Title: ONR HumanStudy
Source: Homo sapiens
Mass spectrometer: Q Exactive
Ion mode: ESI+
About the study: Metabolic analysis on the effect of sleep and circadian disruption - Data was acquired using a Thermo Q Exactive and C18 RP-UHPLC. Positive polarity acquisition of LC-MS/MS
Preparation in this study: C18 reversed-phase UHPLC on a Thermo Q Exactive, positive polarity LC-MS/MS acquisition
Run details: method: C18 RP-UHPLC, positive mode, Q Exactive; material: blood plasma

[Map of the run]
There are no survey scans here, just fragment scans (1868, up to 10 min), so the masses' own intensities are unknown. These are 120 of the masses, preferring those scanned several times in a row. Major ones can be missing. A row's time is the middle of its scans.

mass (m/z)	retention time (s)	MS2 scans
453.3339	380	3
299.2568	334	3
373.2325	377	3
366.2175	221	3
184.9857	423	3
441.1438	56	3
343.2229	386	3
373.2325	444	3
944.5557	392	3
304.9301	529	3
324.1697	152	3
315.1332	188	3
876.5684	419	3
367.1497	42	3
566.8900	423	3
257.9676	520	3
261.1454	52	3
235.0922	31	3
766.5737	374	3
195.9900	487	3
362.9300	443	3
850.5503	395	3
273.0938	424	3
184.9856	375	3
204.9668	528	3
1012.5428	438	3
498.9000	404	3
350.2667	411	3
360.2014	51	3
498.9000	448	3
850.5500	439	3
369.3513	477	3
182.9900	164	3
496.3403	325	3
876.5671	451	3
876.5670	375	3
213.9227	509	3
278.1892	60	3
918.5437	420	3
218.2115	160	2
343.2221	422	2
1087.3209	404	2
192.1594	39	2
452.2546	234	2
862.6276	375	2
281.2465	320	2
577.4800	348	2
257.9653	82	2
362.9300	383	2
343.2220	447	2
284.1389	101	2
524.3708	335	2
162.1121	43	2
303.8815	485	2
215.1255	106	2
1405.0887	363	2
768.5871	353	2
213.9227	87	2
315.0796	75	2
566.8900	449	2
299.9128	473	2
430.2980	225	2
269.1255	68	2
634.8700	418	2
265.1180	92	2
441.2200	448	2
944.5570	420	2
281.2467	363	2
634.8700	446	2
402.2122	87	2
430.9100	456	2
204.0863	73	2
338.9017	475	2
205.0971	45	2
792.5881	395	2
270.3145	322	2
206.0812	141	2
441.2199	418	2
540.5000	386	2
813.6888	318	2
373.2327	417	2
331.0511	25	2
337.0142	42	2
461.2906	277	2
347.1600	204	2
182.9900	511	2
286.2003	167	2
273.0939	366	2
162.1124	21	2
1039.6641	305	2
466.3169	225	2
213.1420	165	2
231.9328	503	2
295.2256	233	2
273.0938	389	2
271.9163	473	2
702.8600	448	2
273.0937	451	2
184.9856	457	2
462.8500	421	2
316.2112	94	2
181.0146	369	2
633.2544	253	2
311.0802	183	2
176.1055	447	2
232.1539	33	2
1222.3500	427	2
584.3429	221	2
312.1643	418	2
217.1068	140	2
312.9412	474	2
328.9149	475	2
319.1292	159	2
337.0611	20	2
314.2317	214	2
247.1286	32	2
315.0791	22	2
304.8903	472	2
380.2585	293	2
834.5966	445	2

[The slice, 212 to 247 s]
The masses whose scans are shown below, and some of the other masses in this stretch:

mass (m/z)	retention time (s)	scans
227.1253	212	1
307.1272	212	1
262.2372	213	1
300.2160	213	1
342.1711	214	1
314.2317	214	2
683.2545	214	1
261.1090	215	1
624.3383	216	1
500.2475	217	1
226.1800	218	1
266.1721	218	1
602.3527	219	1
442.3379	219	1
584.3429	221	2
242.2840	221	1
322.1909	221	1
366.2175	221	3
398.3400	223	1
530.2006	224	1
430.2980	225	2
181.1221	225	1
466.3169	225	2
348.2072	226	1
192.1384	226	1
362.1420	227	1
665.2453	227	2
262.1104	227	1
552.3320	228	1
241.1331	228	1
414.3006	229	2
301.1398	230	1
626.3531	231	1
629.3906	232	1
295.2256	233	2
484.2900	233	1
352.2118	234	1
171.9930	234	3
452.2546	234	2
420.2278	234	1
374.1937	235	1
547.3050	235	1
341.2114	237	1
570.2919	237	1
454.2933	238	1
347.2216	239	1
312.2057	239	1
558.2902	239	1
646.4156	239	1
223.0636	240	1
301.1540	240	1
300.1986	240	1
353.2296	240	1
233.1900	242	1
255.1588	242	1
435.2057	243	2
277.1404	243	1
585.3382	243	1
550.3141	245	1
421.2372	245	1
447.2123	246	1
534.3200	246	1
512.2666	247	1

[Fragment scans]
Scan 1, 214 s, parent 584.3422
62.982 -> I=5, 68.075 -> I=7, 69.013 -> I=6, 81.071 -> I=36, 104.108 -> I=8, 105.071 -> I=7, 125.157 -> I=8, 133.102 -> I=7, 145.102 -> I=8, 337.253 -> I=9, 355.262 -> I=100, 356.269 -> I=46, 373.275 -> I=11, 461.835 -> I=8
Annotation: C30H50NO10+; most likely C30H46O10 as [M+NH4]+. No structure assigned. Likely class: Steroids and steroid derivatives.
Peaks:
  81.071 C6H9+
  105.071 C8H9+
  133.102 C10H13+
  145.102 C11H13+
  355.262 C24H35O2+
  356.269 C24H36O2+•
  373.275 C24H37O3+

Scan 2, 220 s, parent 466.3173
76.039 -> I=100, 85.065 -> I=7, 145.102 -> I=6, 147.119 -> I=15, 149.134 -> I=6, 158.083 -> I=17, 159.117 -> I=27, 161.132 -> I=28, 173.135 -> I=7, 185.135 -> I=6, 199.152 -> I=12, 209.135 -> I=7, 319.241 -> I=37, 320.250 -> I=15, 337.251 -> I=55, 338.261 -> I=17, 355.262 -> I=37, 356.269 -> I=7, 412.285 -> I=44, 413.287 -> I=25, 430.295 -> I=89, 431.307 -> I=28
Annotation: [M+H]+ of C26H43NO6. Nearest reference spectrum glycohyocholic acid, CC(CCC(=O)NCC(=O)O)C1CCC2C3C(O)C(O)C4CC(O)CCC4(C)C3CCC12C; the fit is partial, so an isomer is as likely.
Peaks:
  76.039 C2H6NO2+
  85.065 C5H9O+
  159.117 C12H15+
  161.132 C12H17+
  319.241 C24H31+
  320.250 C24H32+•
  337.251 C24H33O+
  338.261 C24H34O+•
  355.262 C24H35O2+
  412.285 C26H38NO3+ (3 H2O lost)
  413.287 C23H41O6+ (C3H3N lost)

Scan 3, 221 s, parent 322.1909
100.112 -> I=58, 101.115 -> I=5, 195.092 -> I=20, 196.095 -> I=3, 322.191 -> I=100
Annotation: Ion formula probably C20H24N3O+.
Peaks:
  100.112 C6H14N+
  195.092 C13H11N2+
  322.191 precursor

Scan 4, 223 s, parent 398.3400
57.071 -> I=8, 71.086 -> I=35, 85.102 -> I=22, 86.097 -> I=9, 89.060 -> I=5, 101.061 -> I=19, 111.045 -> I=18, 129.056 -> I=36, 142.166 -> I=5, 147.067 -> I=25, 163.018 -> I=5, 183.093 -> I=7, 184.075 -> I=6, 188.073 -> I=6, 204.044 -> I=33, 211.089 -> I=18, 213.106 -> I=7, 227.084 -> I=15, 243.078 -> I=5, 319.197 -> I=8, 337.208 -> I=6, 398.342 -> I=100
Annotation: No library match. No confident formula. Fragments with one fitting formula: 101.061 C5H9O2+, 89.060 C4H9O2+, 86.097 C5H12N+, 85.102 C6H13+, 71.086 C5H11+, 57.071 C4H9+.

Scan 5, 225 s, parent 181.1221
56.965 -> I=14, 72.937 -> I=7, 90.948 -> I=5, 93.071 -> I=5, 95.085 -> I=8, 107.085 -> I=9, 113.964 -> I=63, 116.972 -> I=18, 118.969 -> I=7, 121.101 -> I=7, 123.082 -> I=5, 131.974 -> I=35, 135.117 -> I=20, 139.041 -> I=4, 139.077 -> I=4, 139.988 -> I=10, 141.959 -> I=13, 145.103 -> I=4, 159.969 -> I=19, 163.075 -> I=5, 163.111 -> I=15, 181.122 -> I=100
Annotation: Ion formula C11H17O2+; adduct and structure open. May be an in-source fragment. Much of the strong signal is not assigned to this ion.

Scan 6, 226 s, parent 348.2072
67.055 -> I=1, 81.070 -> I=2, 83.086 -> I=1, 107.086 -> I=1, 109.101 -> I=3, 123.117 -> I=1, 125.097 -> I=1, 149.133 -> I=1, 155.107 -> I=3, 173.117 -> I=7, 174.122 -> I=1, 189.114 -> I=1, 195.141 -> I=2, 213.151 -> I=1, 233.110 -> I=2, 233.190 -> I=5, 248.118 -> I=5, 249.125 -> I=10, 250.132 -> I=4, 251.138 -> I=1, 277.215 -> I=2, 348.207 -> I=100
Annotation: Ion formula probably C22H26N3O+. Another ion of the same compound would help confirm this.
Peaks:
  67.055 C5H7+
  81.070 C6H9+
  83.086 C6H11+
  107.086 C8H11+
  109.101 C8H13+
  123.117 C9H15+
  149.133 C11H17+
  189.114 C12H15NO+•
  213.151 C15H19N+•
  248.118 C16H14N3+
  249.125 C16H15N3+•
  348.207 precursor

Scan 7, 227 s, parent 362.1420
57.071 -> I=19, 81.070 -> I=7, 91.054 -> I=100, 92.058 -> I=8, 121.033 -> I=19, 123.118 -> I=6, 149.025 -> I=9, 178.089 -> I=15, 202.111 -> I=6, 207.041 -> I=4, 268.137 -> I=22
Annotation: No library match. No confident formula. Fragments with one fitting formula: 123.118 C9H15+, 91.054 C7H7+, 81.070 C6H9+, 57.071 C4H9+.

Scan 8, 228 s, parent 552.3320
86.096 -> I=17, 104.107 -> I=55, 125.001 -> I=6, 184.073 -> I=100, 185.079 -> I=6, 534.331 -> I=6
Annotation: Tentatively the lipid LPC 18:2;O2 (C26H50NO9P, [M+H]+).
Peaks:
  86.096 C5H12N+
  104.107 C5H14NO+
  184.073 C5H15NO4P+

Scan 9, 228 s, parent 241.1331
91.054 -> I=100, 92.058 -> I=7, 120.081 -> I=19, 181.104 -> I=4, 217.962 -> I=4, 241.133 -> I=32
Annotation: Tentatively 1,3-Dibenzylurea, O=C(NCc1ccccc1)NCc1ccccc1 (C15H16N2O, [M+H]+). Likely class: Benzene and substituted derivatives.
Peaks:
  91.054 C7H7+
  120.081 C8H10N+
  241.133 precursor
Possible structures for C15H16N2O [M+H]+ (probability):
  1,3-Dibenzylurea, O=C(NCc1ccccc1)NCc1ccccc1 (0.52)
  none of these (0.48)

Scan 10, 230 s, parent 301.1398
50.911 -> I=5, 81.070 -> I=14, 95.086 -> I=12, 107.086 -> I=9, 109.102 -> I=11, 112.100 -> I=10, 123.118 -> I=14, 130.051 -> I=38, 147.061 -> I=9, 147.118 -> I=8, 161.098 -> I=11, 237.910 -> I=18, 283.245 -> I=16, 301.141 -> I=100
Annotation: Ion formula probably C13H21N2O6+. This spectrum alone may not be enough to confirm it.
Peaks:
  81.070 C6H9+
  95.086 C7H11+
  107.086 C8H11+
  123.118 C9H15+
  130.051 C8H6N2+•
  147.118 C11H15+
  301.141 precursor

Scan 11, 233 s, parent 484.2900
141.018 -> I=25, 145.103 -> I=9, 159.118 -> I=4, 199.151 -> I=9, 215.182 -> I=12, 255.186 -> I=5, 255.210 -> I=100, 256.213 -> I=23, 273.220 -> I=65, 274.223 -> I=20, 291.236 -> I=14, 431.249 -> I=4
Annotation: Likely Androsterone glucuronide, CC12CCC3C(CCC4CC(OC5OC(C(=O)O)C(O)C(O)C5O)CCC43C)C1CCC2=O or a close isomer (C25H38O8, [M+NH4]+). Likely class: Steroids and steroid derivatives.
Peaks:
  141.018 C6H5O4+
  255.210 C19H27+
  273.220 C19H29O+

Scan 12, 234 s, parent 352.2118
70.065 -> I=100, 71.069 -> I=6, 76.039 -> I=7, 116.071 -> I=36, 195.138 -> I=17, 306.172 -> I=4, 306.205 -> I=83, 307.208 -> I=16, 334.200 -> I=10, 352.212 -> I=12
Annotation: C19H30NO5+; most likely C19H29NO5 as [M+H]+. No structure assigned.
Peaks:
  70.065 C4H8N+
  76.039 C2H6NO2+
  116.071 C5H10NO2+
  195.138 C12H19O2+
  306.205 C18H28NO3+ (CH2O2 lost)
  334.200 C19H28NO4+ (H2O lost)
  352.212 precursor

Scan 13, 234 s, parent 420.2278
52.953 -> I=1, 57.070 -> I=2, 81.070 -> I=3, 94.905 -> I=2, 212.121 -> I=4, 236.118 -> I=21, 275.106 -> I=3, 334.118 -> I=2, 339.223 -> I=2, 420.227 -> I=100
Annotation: Ion formula probably C25H30N3O3+.
Peaks:
  57.070 C4H9+
  81.070 C6H9+
  236.118 C15H14N3+
  275.106 C19H15O2+
  334.118 C19H16N3O3+ (C6H14 lost)
  420.227 precursor
Possible structures for C25H29N3O3 [M+H]+ (probability):
  CC(C)(C)OC(=O)Nc1ccc(-c2ccc(NC3CCOCC3)nc2)c2ccccc12 (0.09)
  Cc1ccc(C(Cc2cccc(C#N)n2)C(=O)C2(C)CC2)c(NC(=O)OC(C)(C)C)c1 (0.05)
  none of these (0.86)

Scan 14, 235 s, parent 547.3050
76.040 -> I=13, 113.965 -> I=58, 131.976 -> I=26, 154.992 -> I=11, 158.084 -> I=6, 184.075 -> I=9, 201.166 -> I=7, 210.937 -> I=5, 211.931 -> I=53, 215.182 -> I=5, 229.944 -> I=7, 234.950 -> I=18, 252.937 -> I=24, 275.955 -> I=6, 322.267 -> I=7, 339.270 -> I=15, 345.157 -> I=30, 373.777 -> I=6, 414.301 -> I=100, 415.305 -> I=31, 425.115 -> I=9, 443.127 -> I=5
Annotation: C26H47N2O8S+; most likely C26H43NO8S as [M+NH4]+. No structure assigned.
Peaks:
  76.040 C2H6NO2+
  113.965 C3NO2S+
  131.976 C3H2NO3S+
  154.992 C5H3N2O2S+
  184.075 C12H10NO+
  215.182 C13H27S+
  345.157 C13H29O8S+
  414.301 C23H44NO3S+
Possible structures for C26H43NO8S [M+NH4]+ (probability):
  CC(CCC(=O)NCC(=O)O)C1CCC2C3C(O)CC4CC(OS(=O)(=O)O)CCC4(C)C3CCC12C (0.13)
  glycochenodeoxycholic acid 7-sulfate, CC(CCC(=O)NCC(=O)O)C1CCC2C3C(OS(=O)(=O)O)CC4CC(O)CCC4(C)C3CCC12C (0.07)
  glycodeoxycholic acid 3-sulfate, CC(CCC(=O)NCC(=O)O)C1CCC2C3CCC4CC(OS(=O)(=O)O)CCC4(C)C3CC(O)C12C (0.04)
  none of these (0.76)

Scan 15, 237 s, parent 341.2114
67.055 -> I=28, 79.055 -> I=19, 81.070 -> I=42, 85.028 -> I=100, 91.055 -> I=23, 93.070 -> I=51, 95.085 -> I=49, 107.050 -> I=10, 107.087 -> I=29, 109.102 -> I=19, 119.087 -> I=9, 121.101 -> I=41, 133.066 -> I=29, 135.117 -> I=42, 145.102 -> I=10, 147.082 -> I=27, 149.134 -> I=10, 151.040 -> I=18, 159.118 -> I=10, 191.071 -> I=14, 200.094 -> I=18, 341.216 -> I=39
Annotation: Ion formula C22H29O3+; adduct and structure open.
Peaks:
  67.055 C5H7+
  79.055 C6H7+
  81.070 C6H9+
  85.028 C4H5O2+
  91.055 C7H7+
  93.070 C7H9+
  95.085 C7H11+
  107.050 C7H7O+
  121.101 C9H13+
  135.117 C10H15+

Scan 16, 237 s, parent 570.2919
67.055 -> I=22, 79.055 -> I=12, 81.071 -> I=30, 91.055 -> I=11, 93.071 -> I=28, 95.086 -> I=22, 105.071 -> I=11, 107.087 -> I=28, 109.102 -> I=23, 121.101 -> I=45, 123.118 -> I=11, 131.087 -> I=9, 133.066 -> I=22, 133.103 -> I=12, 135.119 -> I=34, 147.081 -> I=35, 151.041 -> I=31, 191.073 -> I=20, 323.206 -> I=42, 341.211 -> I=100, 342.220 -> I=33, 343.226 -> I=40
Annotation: Ion formula C28H44NO11+; adduct and structure open.
Peaks:
  67.055 C5H7+
  79.055 C6H7+
  81.071 C6H9+
  91.055 C7H7+
  93.071 C7H9+
  95.086 C7H11+
  105.071 C8H9+
  121.101 C9H13+
  147.081 C10H11O+
  191.073 C14H9N+•
  323.206 C15H31O7+
  341.211 C22H29O3+
  342.220 C25H28N+
  343.226 C22H31O3+

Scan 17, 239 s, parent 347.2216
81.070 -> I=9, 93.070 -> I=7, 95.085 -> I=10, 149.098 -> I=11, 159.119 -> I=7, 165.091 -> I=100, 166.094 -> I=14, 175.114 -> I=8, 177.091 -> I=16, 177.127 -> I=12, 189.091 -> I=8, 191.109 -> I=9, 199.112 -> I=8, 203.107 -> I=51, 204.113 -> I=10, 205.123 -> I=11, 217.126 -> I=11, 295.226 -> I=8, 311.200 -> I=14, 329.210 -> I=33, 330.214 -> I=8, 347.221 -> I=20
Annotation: Ion formula C21H31O4+; adduct and structure open.
Peaks:
  81.070 C6H9+
  93.070 C7H9+
  95.085 C7H11+
  165.091 C10H13O2+
  177.091 C11H13O2+
  177.127 C12H17O+
  189.091 C12H13O2+
  199.112 C14H15O+
  203.107 C13H15O2+
  204.113 C13H16O2+•
  205.123 C13H17O2+
  311.200 C21H27O2+ (2 H2O lost)
  329.210 C21H29O3+ (H2O lost)
  347.221 precursor

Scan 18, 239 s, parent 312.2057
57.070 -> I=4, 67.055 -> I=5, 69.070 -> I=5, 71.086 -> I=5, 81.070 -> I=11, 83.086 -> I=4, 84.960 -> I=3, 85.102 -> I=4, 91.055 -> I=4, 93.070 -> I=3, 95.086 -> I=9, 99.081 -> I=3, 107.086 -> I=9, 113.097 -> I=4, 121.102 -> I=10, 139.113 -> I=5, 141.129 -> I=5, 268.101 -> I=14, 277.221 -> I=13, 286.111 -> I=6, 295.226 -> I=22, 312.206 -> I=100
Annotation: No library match. No confident formula. Fragments with one fitting formula: 107.086 C8H11+, 99.081 C6H11O+, 95.086 C7H11+, 93.070 C7H9+, 91.055 C7H7+, 85.102 C6H13+, 83.086 C6H11+, 81.070 C6H9+, 71.086 C5H11+, 69.070 C5H9+, 67.055 C5H7+, 57.070 C4H9+.

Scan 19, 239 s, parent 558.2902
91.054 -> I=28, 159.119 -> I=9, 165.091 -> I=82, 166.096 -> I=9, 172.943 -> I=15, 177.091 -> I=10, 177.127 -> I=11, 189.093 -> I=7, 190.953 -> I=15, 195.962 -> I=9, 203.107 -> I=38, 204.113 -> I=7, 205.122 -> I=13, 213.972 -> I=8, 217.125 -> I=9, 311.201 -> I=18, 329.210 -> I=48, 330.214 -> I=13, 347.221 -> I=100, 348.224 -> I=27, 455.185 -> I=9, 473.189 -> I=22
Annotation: Ion formula C27H44NO11+; adduct and structure open.
Peaks:
  91.054 C7H7+
  165.091 C10H13O2+
  177.091 C11H13O2+
  177.127 C12H17O+
  203.107 C13H15O2+
  205.122 C13H17O2+
  329.210 C21H29O3+
  347.221 C21H31O4+
  473.189 C21H31NO11+•

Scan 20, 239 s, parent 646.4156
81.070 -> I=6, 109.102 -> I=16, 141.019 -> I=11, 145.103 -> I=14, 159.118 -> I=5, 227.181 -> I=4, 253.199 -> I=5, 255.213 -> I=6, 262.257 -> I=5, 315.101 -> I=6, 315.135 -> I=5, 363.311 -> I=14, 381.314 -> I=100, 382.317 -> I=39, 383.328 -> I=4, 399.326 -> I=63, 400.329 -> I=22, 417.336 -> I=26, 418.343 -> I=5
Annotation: Ion formula C33H60NO11+; adduct and structure open. This scan alone may not settle the call.

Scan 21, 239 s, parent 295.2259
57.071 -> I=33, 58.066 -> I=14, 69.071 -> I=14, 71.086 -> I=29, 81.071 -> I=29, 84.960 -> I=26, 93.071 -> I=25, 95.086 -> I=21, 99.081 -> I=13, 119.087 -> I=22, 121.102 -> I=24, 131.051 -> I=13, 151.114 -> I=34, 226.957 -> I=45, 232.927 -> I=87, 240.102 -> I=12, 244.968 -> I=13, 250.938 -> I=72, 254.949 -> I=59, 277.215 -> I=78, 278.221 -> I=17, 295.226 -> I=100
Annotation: Ion formula C18H31O3+; adduct and structure open. This scan alone may not settle the call.

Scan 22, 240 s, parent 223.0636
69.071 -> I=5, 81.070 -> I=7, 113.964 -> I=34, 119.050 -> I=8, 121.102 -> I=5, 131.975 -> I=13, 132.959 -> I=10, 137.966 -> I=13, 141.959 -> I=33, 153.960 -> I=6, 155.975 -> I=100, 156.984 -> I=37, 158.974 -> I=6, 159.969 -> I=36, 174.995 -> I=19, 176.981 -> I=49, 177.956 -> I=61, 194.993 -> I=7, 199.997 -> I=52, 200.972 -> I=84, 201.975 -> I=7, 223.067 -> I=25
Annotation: Likely inorganic or metal-containing ion.

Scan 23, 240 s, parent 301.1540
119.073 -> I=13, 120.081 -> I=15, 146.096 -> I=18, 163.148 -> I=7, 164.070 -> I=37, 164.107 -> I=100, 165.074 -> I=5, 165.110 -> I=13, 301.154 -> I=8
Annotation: Ion formula probably C17H21N2O3+.
Peaks:
  119.073 C8H9N+•
  120.081 C8H10N+
  146.096 C10H12N+
  164.070 C9H10NO2+
  164.107 C10H14NO+
  301.154 precursor
Possible structures for C17H20N2O3 [M+H]+ (probability):
  O=C(Nc1ccccc1)OCCN(CCO)c1ccccc1 (in silico) (0.18)
  none of these (0.82)

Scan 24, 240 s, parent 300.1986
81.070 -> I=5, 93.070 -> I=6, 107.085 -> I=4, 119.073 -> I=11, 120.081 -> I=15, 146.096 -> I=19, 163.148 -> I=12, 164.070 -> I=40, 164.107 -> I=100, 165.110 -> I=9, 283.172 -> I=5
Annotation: Ion formula probably C16H30NO2S+. This scan alone may not settle the call.
Peaks:
  81.070 C6H9+
  93.070 C7H9+
  107.085 C8H11+
  119.073 C8H9N+•
  120.081 C8H10N+
  146.096 C10H12N+
  163.148 C12H19+
  164.107 C10H14NO+
  283.172 C16H27O2S+ (NH3 lost)

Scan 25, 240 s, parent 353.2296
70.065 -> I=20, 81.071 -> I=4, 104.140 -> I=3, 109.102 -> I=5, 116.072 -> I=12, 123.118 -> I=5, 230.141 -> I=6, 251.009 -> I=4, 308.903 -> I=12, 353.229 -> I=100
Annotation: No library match. No confident formula. Fragments with one fitting formula: 123.118 C9H15+, 81.071 C6H9+, 70.065 C4H8N+.

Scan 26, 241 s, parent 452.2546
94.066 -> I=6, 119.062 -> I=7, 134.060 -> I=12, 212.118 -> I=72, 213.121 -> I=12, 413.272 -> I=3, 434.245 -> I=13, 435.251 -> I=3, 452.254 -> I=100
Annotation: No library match. No confident formula. Neutral losses: H2O to 434.245. Fragments with one fitting formula: 94.066 C6H8N+.

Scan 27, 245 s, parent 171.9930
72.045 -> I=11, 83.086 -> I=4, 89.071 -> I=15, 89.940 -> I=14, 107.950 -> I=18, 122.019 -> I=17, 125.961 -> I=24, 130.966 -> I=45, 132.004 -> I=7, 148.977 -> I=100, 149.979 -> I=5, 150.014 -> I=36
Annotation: Likely inorganic or metal-containing ion.

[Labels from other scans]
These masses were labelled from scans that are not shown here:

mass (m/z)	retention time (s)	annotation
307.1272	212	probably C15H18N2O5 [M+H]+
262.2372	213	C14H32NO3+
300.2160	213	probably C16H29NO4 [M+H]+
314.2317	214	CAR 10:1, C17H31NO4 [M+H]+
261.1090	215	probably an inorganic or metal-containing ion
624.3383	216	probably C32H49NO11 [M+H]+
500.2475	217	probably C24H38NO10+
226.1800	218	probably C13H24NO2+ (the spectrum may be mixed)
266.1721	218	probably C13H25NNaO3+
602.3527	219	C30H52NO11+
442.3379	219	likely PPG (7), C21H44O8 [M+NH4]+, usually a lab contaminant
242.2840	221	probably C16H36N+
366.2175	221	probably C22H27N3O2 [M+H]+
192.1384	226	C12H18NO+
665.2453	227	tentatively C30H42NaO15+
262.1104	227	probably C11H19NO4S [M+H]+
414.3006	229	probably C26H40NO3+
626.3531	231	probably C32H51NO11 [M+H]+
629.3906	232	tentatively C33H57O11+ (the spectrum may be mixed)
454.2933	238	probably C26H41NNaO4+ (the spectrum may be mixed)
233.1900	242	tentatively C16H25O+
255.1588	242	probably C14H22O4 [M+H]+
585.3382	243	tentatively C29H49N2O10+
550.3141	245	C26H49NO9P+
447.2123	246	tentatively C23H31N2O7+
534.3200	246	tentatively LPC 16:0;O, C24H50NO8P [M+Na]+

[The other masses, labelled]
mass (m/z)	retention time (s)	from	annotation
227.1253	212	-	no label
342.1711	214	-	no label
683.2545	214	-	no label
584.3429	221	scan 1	probably C30H46O10 [M+NH4]+
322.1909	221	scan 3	tentatively C20H24N3O+
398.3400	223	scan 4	no label
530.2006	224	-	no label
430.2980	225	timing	probably [M+H-2H2O]+ of the molecule that gives 466.3169 (tentatively glycohyocholic acid or an isomer)
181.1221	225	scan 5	probably C11H17O2+ (the spectrum may be mixed)
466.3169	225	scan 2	tentatively glycohyocholic acid or an isomer, C26H43NO6 [M+H]+
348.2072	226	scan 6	tentatively C22H26N3O+
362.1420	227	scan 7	no label
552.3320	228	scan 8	tentatively LPC 18:2;O2, C26H50NO9P [M+H]+
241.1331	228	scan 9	tentatively 1,3-Dibenzylurea, C15H16N2O [M+H]+
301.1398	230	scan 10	tentatively C13H21N2O6+
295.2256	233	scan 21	probably C18H31O3+
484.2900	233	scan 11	likely Androsterone glucuronide or an isomer, C25H38O8 [M+NH4]+
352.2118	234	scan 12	probably C19H29NO5 [M+H]+
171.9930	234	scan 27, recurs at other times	probably an inorganic or metal-containing ion (perhaps background, or a peak's tail)
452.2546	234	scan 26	no label
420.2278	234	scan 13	tentatively C25H30N3O3+
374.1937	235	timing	probably [M+Na]+ of the molecule that gives 352.2118 (C19H29NO5)
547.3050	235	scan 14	probably C26H43NO8S [M+NH4]+
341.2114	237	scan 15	C22H29O3+
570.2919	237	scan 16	C28H44NO11+
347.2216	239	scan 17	C21H31O4+
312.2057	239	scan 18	no label
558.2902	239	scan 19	C27H44NO11+
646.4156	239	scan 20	probably C33H60NO11+
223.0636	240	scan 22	probably an inorganic or metal-containing ion
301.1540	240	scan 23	tentatively C17H21N2O3+
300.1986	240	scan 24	tentatively C16H30NO2S+
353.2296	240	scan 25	no label
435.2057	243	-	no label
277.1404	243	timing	probably [M+Na]+ of the molecule that gives 255.1588 (C14H22O4)
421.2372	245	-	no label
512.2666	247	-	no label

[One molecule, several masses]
- At 225 s, 2 masses probably come from one molecule, tentatively glycohyocholic acid or an isomer (C26H43NO6): 466.3169 [M+H]+ and 430.2980 [M+H-2H2O]+.
- At 234 s, 2 masses probably come from one molecule, C19H29NO5: 352.2118 [M+H]+ and 374.1937 [M+Na]+.
- At 242 s, 2 masses probably come from one molecule, C14H22O4: 255.1588 [M+H]+ and 277.1404 [M+Na]+.